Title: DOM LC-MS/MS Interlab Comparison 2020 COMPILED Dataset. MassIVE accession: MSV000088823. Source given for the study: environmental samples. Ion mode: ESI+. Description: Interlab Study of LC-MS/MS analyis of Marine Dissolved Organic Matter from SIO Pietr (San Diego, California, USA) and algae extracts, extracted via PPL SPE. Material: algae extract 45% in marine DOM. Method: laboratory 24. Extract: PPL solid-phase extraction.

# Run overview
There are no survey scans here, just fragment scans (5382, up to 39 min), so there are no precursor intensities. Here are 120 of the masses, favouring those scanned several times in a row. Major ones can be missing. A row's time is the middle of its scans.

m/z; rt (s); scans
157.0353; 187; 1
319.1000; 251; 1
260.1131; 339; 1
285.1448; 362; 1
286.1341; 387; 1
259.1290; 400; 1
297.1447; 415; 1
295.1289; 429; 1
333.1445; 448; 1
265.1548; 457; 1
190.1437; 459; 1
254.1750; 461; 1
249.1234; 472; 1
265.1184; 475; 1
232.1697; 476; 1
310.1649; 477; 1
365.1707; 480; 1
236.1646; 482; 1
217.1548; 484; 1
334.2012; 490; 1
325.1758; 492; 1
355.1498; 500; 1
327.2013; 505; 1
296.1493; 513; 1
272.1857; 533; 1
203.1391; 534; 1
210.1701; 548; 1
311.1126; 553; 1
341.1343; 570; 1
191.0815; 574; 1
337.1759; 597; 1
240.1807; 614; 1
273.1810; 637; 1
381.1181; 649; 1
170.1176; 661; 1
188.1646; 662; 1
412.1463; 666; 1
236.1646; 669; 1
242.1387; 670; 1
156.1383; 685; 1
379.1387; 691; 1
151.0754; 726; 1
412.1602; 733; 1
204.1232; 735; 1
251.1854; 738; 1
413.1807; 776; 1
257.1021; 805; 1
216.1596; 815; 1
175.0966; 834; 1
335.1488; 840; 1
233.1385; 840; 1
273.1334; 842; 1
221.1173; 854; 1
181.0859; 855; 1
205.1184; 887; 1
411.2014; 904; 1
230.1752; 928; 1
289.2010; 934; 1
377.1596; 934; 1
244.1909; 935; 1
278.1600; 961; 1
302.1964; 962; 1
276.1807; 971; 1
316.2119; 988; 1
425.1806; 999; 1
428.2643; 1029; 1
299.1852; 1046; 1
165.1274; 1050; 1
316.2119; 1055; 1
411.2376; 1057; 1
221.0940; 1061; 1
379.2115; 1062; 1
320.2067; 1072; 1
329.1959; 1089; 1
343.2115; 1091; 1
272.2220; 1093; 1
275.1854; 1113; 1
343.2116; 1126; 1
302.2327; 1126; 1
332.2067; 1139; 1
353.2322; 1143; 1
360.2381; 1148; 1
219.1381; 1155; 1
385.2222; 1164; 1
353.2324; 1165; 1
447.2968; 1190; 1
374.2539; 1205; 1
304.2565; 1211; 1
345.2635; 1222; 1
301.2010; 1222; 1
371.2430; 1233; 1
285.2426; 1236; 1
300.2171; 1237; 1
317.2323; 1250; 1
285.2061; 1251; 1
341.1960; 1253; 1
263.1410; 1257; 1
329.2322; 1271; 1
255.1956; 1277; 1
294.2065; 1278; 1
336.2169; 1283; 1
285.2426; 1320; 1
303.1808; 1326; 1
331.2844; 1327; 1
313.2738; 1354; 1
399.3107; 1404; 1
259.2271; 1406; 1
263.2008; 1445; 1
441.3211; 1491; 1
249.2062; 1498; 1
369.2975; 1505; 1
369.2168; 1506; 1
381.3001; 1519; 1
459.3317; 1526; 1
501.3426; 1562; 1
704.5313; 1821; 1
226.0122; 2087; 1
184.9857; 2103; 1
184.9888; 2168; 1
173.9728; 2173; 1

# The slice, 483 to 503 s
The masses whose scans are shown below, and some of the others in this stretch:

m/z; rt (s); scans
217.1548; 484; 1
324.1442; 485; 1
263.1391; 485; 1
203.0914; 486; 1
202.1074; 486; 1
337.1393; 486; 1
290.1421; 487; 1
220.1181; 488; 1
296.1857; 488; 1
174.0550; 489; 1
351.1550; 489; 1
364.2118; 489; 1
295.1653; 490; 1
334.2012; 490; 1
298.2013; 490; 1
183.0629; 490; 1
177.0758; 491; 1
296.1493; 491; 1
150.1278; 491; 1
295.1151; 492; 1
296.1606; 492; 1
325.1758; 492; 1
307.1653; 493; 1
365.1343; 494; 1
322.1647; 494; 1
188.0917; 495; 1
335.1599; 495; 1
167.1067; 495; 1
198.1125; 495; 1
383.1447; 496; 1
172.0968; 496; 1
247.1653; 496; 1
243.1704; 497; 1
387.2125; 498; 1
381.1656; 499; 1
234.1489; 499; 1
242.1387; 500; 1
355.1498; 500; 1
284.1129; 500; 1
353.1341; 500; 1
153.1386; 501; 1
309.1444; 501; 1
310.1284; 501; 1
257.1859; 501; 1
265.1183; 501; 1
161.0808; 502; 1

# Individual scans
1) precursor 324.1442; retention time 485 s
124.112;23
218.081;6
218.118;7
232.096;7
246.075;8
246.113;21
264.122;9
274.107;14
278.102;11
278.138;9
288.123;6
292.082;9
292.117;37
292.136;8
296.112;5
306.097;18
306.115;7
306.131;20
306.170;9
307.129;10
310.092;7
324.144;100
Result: Likely formula C16H21NO6 ([M+H]+, ion C16H22NO6+).
Peaks:
  324.144 precursor
  292.117 C15H18NO5+
  288.123 C16H18NO4+
  278.102 C14H16NO5+
  274.107 C15H16NO4+
  246.113 C14H16NO3+
  246.075 C13H12NO4+
  232.096 C13H14NO3+
  218.118 C13H16NO2+
  218.081 C12H12NO3+
  124.112 C8H14N+

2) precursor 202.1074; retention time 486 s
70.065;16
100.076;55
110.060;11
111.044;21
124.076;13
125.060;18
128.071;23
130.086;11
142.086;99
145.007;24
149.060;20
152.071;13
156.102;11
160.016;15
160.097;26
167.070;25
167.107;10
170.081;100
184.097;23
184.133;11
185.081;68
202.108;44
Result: Composition C9H16NO4+; not identified further.
Peaks:
  202.108 precursor
  185.081 C9H13O4+
  184.097 C9H14NO3+
  170.081 C8H12NO3+
  167.070 C9H11O3+
  160.097 C7H14NO3+
  156.102 C8H14NO2+
  152.071 C8H10NO2+
  149.060 C9H9O2+
  142.086 C7H12NO2+
  130.086 C6H12NO2+
  128.071 C6H10NO2+
  125.060 C7H9O2+
  124.076 C7H10NO+
  111.044 C6H7O2+
  110.060 C6H8NO+
  100.076 C5H10NO+
  70.065 C4H8N+

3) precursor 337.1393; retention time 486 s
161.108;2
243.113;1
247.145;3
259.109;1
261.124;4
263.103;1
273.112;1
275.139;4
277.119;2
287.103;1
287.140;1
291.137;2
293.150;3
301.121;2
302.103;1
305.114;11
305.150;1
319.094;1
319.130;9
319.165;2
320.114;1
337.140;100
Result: Composition C16H21N2O6+; not identified further.
Peaks:
  337.140 precursor
  320.114 C16H18NO6+
  305.114 C15H17N2O5+
  302.103 C16H16NO5+
  293.150 C15H21N2O4+
  287.103 C15H15N2O4+
  277.119 C14H17N2O4+
  275.139 C15H19N2O3+
  263.103 C13H15N2O4+
  261.124 C14H17N2O3+
  247.145 C14H19N2O2+
  243.113 C14H15N2O2+
  161.108 C10H13N2+

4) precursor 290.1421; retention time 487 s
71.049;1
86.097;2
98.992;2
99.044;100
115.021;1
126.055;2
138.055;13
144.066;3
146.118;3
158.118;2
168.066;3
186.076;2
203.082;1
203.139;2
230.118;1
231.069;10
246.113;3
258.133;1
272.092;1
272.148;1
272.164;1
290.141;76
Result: Composition C13H24NO4S+; not identified further.
Peaks:
  290.141 precursor
  231.069 C10H15O4S+
  138.055 C7H8NO2+
  99.044 C5H7O2+

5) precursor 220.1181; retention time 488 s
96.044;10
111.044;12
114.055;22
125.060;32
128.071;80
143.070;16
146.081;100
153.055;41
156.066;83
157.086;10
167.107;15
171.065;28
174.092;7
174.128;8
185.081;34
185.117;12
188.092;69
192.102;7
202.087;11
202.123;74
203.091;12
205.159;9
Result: Composition C9H18NO5+; not identified further.
Peaks:
  203.091 C9H15O5+
  188.092 C8H14NO4+
  185.081 C9H13O4+
  171.065 C8H11O4+
  157.086 C8H13O3+
  156.066 C7H10NO3+
  153.055 C8H9O3+
  146.081 C6H12NO3+
  143.070 C7H11O3+
  128.071 C6H10NO2+
  125.060 C7H9O2+
  114.055 C5H8NO2+
  111.044 C6H7O2+
  96.044 C5H6NO+

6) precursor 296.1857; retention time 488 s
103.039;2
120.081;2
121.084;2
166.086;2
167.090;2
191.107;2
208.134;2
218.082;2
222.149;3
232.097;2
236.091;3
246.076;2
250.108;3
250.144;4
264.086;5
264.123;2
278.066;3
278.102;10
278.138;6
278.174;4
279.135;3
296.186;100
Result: Ion formula probably C16H26NO4+.

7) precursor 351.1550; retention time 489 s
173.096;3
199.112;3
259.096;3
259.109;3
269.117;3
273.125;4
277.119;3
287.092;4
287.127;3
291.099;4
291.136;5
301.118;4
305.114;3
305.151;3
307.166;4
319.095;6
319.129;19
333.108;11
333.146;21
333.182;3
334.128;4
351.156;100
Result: Ion formula probably C17H23N2O6+.
Peaks:
  351.156 precursor
  334.128 C17H20NO6+
  319.129 C16H19N2O5+
  307.166 C16H23N2O4+
  305.114 C15H17N2O5+
  301.118 C16H17N2O4+
  287.092 C16H15O5+
  277.119 C14H17N2O4+
  259.109 C14H15N2O3+
  259.096 C15H15O4+
  199.112 C14H15O+
  173.096 C12H13O+

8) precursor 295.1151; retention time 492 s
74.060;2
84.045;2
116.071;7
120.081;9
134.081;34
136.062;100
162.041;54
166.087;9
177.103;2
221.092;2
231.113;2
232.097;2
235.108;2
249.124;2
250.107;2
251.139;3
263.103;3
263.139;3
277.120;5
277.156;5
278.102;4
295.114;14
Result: Composition C11H15N6O4+; not identified further.
Peaks:
  295.114 precursor
  162.041 C6H4N5O+
  136.062 C5H6N5+
  134.081 C5H12NO3+
  120.081 C8H10N+
  116.071 C5H10NO2+

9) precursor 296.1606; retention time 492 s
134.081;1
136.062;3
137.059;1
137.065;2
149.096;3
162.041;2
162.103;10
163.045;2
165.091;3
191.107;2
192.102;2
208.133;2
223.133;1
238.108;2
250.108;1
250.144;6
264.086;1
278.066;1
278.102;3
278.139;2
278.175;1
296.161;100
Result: Ion formula probably C14H22N3O4+. Another ion of the same compound would help confirm this.
Peaks:
  296.161 precursor
  250.108 C13H16NO4+
  238.108 C12H16NO4+
  223.133 C13H19O3+
  208.133 C12H18NO2+
  192.102 C11H14NO2+
  191.107 C12H15O2+
  165.091 C10H13O2+
  162.103 C9H12N3+
  149.096 C10H13O+
  137.059 C8H9O2+
  134.081 C5H12NO3+

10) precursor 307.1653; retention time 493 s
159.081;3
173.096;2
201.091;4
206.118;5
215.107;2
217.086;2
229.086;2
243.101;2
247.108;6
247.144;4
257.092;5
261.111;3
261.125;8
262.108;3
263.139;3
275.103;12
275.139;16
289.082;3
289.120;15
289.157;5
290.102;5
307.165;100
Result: Composition C16H23N2O4+; not identified further. Another ion of the same compound would help confirm this.
Peaks:
  307.165 precursor
  275.139 C15H19N2O3+
  263.139 C14H19N2O3+
  262.108 C14H16NO4+
  261.125 C14H17N2O3+
  247.144 C14H19N2O2+
  247.108 C13H15N2O3+
  243.101 C15H15O3+
  229.086 C14H13O3+
  217.086 C13H13O3+
  215.107 C14H15O2+
  206.118 C12H16NO2+
  201.091 C13H13O2+
  173.096 C12H13O+
  159.081 C11H11O+

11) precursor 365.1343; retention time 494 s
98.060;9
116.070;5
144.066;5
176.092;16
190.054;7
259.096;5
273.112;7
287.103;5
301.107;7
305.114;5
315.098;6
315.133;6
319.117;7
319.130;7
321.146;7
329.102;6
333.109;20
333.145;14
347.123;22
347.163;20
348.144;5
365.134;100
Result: Likely formula C17H20N2O7 ([M+H]+, ion C17H21N2O7+).
Peaks:
  365.134 precursor
  333.109 C16H17N2O6+
  321.146 C16H21N2O5+
  319.130 C16H19N2O5+
  315.098 C16H15N2O5+
  305.114 C15H17N2O5+
  287.103 C15H15N2O4+
  273.112 C16H17O4+
  259.096 C15H15O4+
  176.092 C7H14NO4+
  144.066 C6H10NO3+
  116.070 C5H10NO2+
  98.060 C5H8NO+

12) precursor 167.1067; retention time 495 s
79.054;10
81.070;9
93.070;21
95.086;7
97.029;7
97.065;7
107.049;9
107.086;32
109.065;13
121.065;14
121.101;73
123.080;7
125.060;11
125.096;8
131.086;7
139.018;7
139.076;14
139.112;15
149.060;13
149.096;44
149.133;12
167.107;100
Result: Likely formula C10H14O2 ([M+H]+, ion C10H15O2+).
Peaks:
  167.107 precursor
  149.096 C10H13O+
  139.112 C9H15O+
  139.076 C8H11O2+
  131.086 C10H11+
  125.096 C8H13O+
  125.060 C7H9O2+
  123.080 C8H11O+
  121.101 C9H13+
  121.065 C8H9O+
  109.065 C7H9O+
  107.086 C8H11+
  107.049 C7H7O+
  97.065 C6H9O+
  97.029 C5H5O2+
  95.086 C7H11+
  93.070 C7H9+
  81.070 C6H9+
  79.054 C6H7+

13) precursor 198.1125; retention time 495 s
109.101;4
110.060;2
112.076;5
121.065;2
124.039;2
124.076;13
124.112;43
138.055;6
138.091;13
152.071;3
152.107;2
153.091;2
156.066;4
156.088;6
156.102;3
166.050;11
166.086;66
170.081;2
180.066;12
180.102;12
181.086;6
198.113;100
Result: Composition C10H16NO3+; not identified further.
Peaks:
  198.113 precursor
  181.086 C10H13O3+
  180.102 C10H14NO2+
  166.086 C9H12NO2+
  156.102 C8H14NO2+
  156.066 C7H10NO3+
  152.071 C8H10NO2+
  138.091 C8H12NO+
  138.055 C7H8NO2+
  124.112 C8H14N+
  124.076 C7H10NO+
  112.076 C6H10NO+
  109.101 C8H13+

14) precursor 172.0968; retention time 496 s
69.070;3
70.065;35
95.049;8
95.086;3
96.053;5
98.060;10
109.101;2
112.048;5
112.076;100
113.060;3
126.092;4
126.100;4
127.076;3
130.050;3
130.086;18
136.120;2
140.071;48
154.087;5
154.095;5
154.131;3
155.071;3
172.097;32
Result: Likely formula C8H13NO3 ([M+H]+, ion C8H14NO3+).
Peaks:
  172.097 precursor
  154.087 C8H12NO2+
  140.071 C7H10NO2+
  130.086 C6H12NO2+
  112.076 C6H10NO+
  98.060 C5H8NO+
  95.049 C6H7O+
  70.065 C4H8N+

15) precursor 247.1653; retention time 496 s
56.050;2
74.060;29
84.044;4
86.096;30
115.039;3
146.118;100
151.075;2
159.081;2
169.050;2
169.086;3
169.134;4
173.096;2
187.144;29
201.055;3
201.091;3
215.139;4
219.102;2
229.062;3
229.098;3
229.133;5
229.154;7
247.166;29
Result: Composition C11H23N2O4+; not identified further. Class: Carboxylic acids and derivatives.
Peaks:
  247.166 precursor
  229.154 C11H21N2O3+
  215.139 C10H19N2O3+
  187.144 C9H19N2O2+
  146.118 C7H16NO2+
  86.096 C5H12N+
  74.060 C3H8NO+

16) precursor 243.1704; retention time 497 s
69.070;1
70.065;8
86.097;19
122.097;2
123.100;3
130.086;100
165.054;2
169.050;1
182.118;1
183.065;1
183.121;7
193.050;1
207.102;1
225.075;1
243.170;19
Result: Likely formula C12H22N2O3 ([M+H]+, ion C12H23N2O3+). Class: Carboxylic acids and derivatives.
Peaks:
  243.170 precursor
  130.086 C6H12NO2+
  86.097 C5H12N+
  70.065 C4H8N+
Ranked candidates for C12H22N2O3 [M+H]+:
  CCC(C)C(N)C(=O)N1CCCC1C(=O)OC (in silico) 13%
  none of these 87%

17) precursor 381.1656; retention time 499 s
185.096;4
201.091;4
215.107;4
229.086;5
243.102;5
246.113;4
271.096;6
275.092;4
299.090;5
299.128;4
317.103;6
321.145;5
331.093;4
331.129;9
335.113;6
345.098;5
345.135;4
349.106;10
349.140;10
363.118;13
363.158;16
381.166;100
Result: Mass differences fit CH4O to 349.140, C2H4O2 to 321.145.

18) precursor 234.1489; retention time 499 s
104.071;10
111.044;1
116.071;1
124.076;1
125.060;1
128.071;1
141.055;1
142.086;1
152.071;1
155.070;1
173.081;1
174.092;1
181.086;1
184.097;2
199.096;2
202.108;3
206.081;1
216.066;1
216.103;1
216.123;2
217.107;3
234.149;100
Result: Ion formula probably C14H20NO2+. Another ion of the same compound would help confirm this.

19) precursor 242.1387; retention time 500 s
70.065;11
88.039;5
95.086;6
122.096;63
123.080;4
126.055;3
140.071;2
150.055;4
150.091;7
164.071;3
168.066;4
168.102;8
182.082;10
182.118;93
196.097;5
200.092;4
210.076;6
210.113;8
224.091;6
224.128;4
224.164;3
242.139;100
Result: Tentatively C=C(C)C1CNC(C(=O)OC)C1CC(=O)OC (C12H19NO4, [M+H]+). Class: Carboxylic acids and derivatives.
Peaks:
  242.139 precursor
  224.128 C12H18NO3+
  210.113 C11H16NO3+
  196.097 C10H14NO3+
  182.118 C10H16NO2+
  182.082 C9H12NO3+
  168.102 C9H14NO2+
  168.066 C8H10NO3+
  150.091 C9H12NO+
  123.080 C8H11O+
  122.096 C8H12N+
  95.086 C7H11+
  88.039 C3H6NO2+
  70.065 C4H8N+
Ranked candidates for C12H19NO4 [M+H]+:
  C=C(C)C1CNC(C(=O)OC)C1CC(=O)OC 60%
  none of these 40%

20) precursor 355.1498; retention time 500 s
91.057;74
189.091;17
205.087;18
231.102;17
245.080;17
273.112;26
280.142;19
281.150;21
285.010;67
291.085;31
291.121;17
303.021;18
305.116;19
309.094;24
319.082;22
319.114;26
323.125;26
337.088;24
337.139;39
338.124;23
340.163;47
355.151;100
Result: Ion formula probably C16H23N2O7+. Another ion of the same compound would help confirm this.

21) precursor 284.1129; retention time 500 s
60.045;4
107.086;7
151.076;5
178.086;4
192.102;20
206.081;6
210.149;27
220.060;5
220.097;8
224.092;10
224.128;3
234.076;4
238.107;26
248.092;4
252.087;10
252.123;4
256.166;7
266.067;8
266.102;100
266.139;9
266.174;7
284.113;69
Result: Likely formula C13H17NO6 ([M+H]+, ion C13H18NO6+).
Peaks:
  284.113 precursor
  266.102 C13H16NO5+
  252.087 C12H14NO5+
  248.092 C13H14NO4+
  238.107 C12H16NO4+
  224.092 C11H14NO4+
  220.097 C12H14NO3+
  220.060 C11H10NO4+
  206.081 C11H12NO3+
  192.102 C11H14NO2+
  151.076 C9H11O2+
  107.086 C8H11+
  60.045 C2H6NO+

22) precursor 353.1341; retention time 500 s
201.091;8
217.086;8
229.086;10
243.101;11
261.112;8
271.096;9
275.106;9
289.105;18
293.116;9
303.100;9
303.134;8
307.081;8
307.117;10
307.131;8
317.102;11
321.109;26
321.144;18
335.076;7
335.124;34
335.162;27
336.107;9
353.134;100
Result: Mass differences fit NH3 to 336.107, H2O to 335.124, CH4O to 321.109.

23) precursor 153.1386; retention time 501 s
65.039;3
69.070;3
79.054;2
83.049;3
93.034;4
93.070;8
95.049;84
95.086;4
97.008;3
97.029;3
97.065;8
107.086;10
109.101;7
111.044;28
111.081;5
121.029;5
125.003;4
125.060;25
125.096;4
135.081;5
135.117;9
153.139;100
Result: Ion formula probably C9H17N2+. A better scan would help confirm this.

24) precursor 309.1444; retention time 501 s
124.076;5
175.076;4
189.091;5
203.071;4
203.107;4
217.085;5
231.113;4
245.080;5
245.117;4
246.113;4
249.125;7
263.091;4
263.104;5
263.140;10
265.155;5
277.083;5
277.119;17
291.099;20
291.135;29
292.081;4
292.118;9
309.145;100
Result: Ion formula probably C15H21N2O5+.
Peaks:
  309.145 precursor
  292.118 C15H18NO5+
  277.119 C14H17N2O4+
  265.155 C14H21N2O3+
  263.140 C14H19N2O3+
  263.091 C14H15O5+
  249.125 C13H17N2O3+
  246.113 C14H16NO3+
  245.080 C14H13O4+
  231.113 C13H15N2O2+
  217.085 C13H13O3+
  203.107 C13H15O2+
  203.071 C12H11O3+
  189.091 C12H13O2+
  175.076 C11H11O2+
  124.076 C7H10NO+

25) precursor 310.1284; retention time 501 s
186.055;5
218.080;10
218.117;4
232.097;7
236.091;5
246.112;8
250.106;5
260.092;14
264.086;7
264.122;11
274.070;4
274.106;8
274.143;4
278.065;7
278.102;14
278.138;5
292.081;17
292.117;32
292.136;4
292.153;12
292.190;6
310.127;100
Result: Likely formula C15H19NO6 ([M+H]+, ion C15H20NO6+).
Peaks:
  310.127 precursor
  292.117 C15H18NO5+
  278.102 C14H16NO5+
  264.086 C13H14NO5+
  260.092 C14H14NO4+
  246.112 C14H16NO3+
  236.091 C12H14NO4+
  232.097 C13H14NO3+
  218.117 C13H16NO2+

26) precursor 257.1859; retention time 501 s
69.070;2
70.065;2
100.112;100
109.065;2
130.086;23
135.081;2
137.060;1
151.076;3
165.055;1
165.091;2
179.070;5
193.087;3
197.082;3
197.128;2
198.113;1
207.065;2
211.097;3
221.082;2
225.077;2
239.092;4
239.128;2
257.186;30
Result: Likely formula C13H24N2O3 ([M+H]+, ion C13H25N2O3+). Class: Carboxylic acids and derivatives.
Peaks:
  257.186 precursor
  130.086 C6H12NO2+
  100.112 C6H14N+
Ranked candidates for C13H24N2O3 [M+H]+:
  CCC(C)C(NC)C(=O)N1CCCC1C(=O)OC (in silico) 12%
  none of these 88%

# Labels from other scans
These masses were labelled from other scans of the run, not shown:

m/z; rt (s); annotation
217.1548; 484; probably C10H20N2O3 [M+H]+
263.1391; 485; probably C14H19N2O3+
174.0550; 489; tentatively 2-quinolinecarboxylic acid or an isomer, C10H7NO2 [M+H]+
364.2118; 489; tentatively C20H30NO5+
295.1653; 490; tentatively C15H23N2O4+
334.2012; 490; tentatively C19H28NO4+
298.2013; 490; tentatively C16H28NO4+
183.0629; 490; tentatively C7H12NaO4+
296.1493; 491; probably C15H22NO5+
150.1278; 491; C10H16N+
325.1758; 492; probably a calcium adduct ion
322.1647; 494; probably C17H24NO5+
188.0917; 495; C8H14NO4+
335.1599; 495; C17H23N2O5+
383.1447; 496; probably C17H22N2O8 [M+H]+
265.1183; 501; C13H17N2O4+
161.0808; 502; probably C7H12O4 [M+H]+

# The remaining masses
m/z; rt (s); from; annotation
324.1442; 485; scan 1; probably C16H21NO6 [M+H]+
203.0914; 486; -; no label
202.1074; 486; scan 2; C9H16NO4+
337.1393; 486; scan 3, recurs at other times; C16H21N2O6+ (perhaps background, or a peak's tail)
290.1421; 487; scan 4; C13H24NO4S+
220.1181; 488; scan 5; C9H18NO5+
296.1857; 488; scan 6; tentatively C16H26NO4+
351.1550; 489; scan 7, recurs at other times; tentatively C17H23N2O6+ (perhaps background, or a peak's tail)
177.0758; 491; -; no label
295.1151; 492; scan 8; C11H15N6O4+
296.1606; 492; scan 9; tentatively C14H22N3O4+
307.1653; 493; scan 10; probably C16H23N2O4+
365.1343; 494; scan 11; probably C17H20N2O7 [M+H]+
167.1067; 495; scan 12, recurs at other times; probably C10H14O2 [M+H]+ (perhaps background, or a peak's tail)
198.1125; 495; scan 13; C10H16NO3+
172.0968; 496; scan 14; probably C8H13NO3 [M+H]+
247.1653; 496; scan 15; C11H23N2O4+
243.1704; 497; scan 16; probably C12H22N2O3 [M+H]+
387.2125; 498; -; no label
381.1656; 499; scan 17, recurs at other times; no label (perhaps background, or a peak's tail)
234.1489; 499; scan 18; tentatively C14H20NO2+
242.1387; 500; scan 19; tentatively C=C(C)C1CNC(C(=O)OC)C1CC(=O)OC, C12H19NO4 [M+H]+
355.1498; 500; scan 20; tentatively C16H23N2O7+
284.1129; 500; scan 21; probably C13H17NO6 [M+H]+
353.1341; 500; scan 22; no label
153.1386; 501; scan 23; tentatively C9H17N2+
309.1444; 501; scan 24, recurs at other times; tentatively C15H21N2O5+ (perhaps background, or a peak's tail)
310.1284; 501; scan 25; probably C15H19NO6 [M+H]+
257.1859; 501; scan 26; probably C13H24N2O3 [M+H]+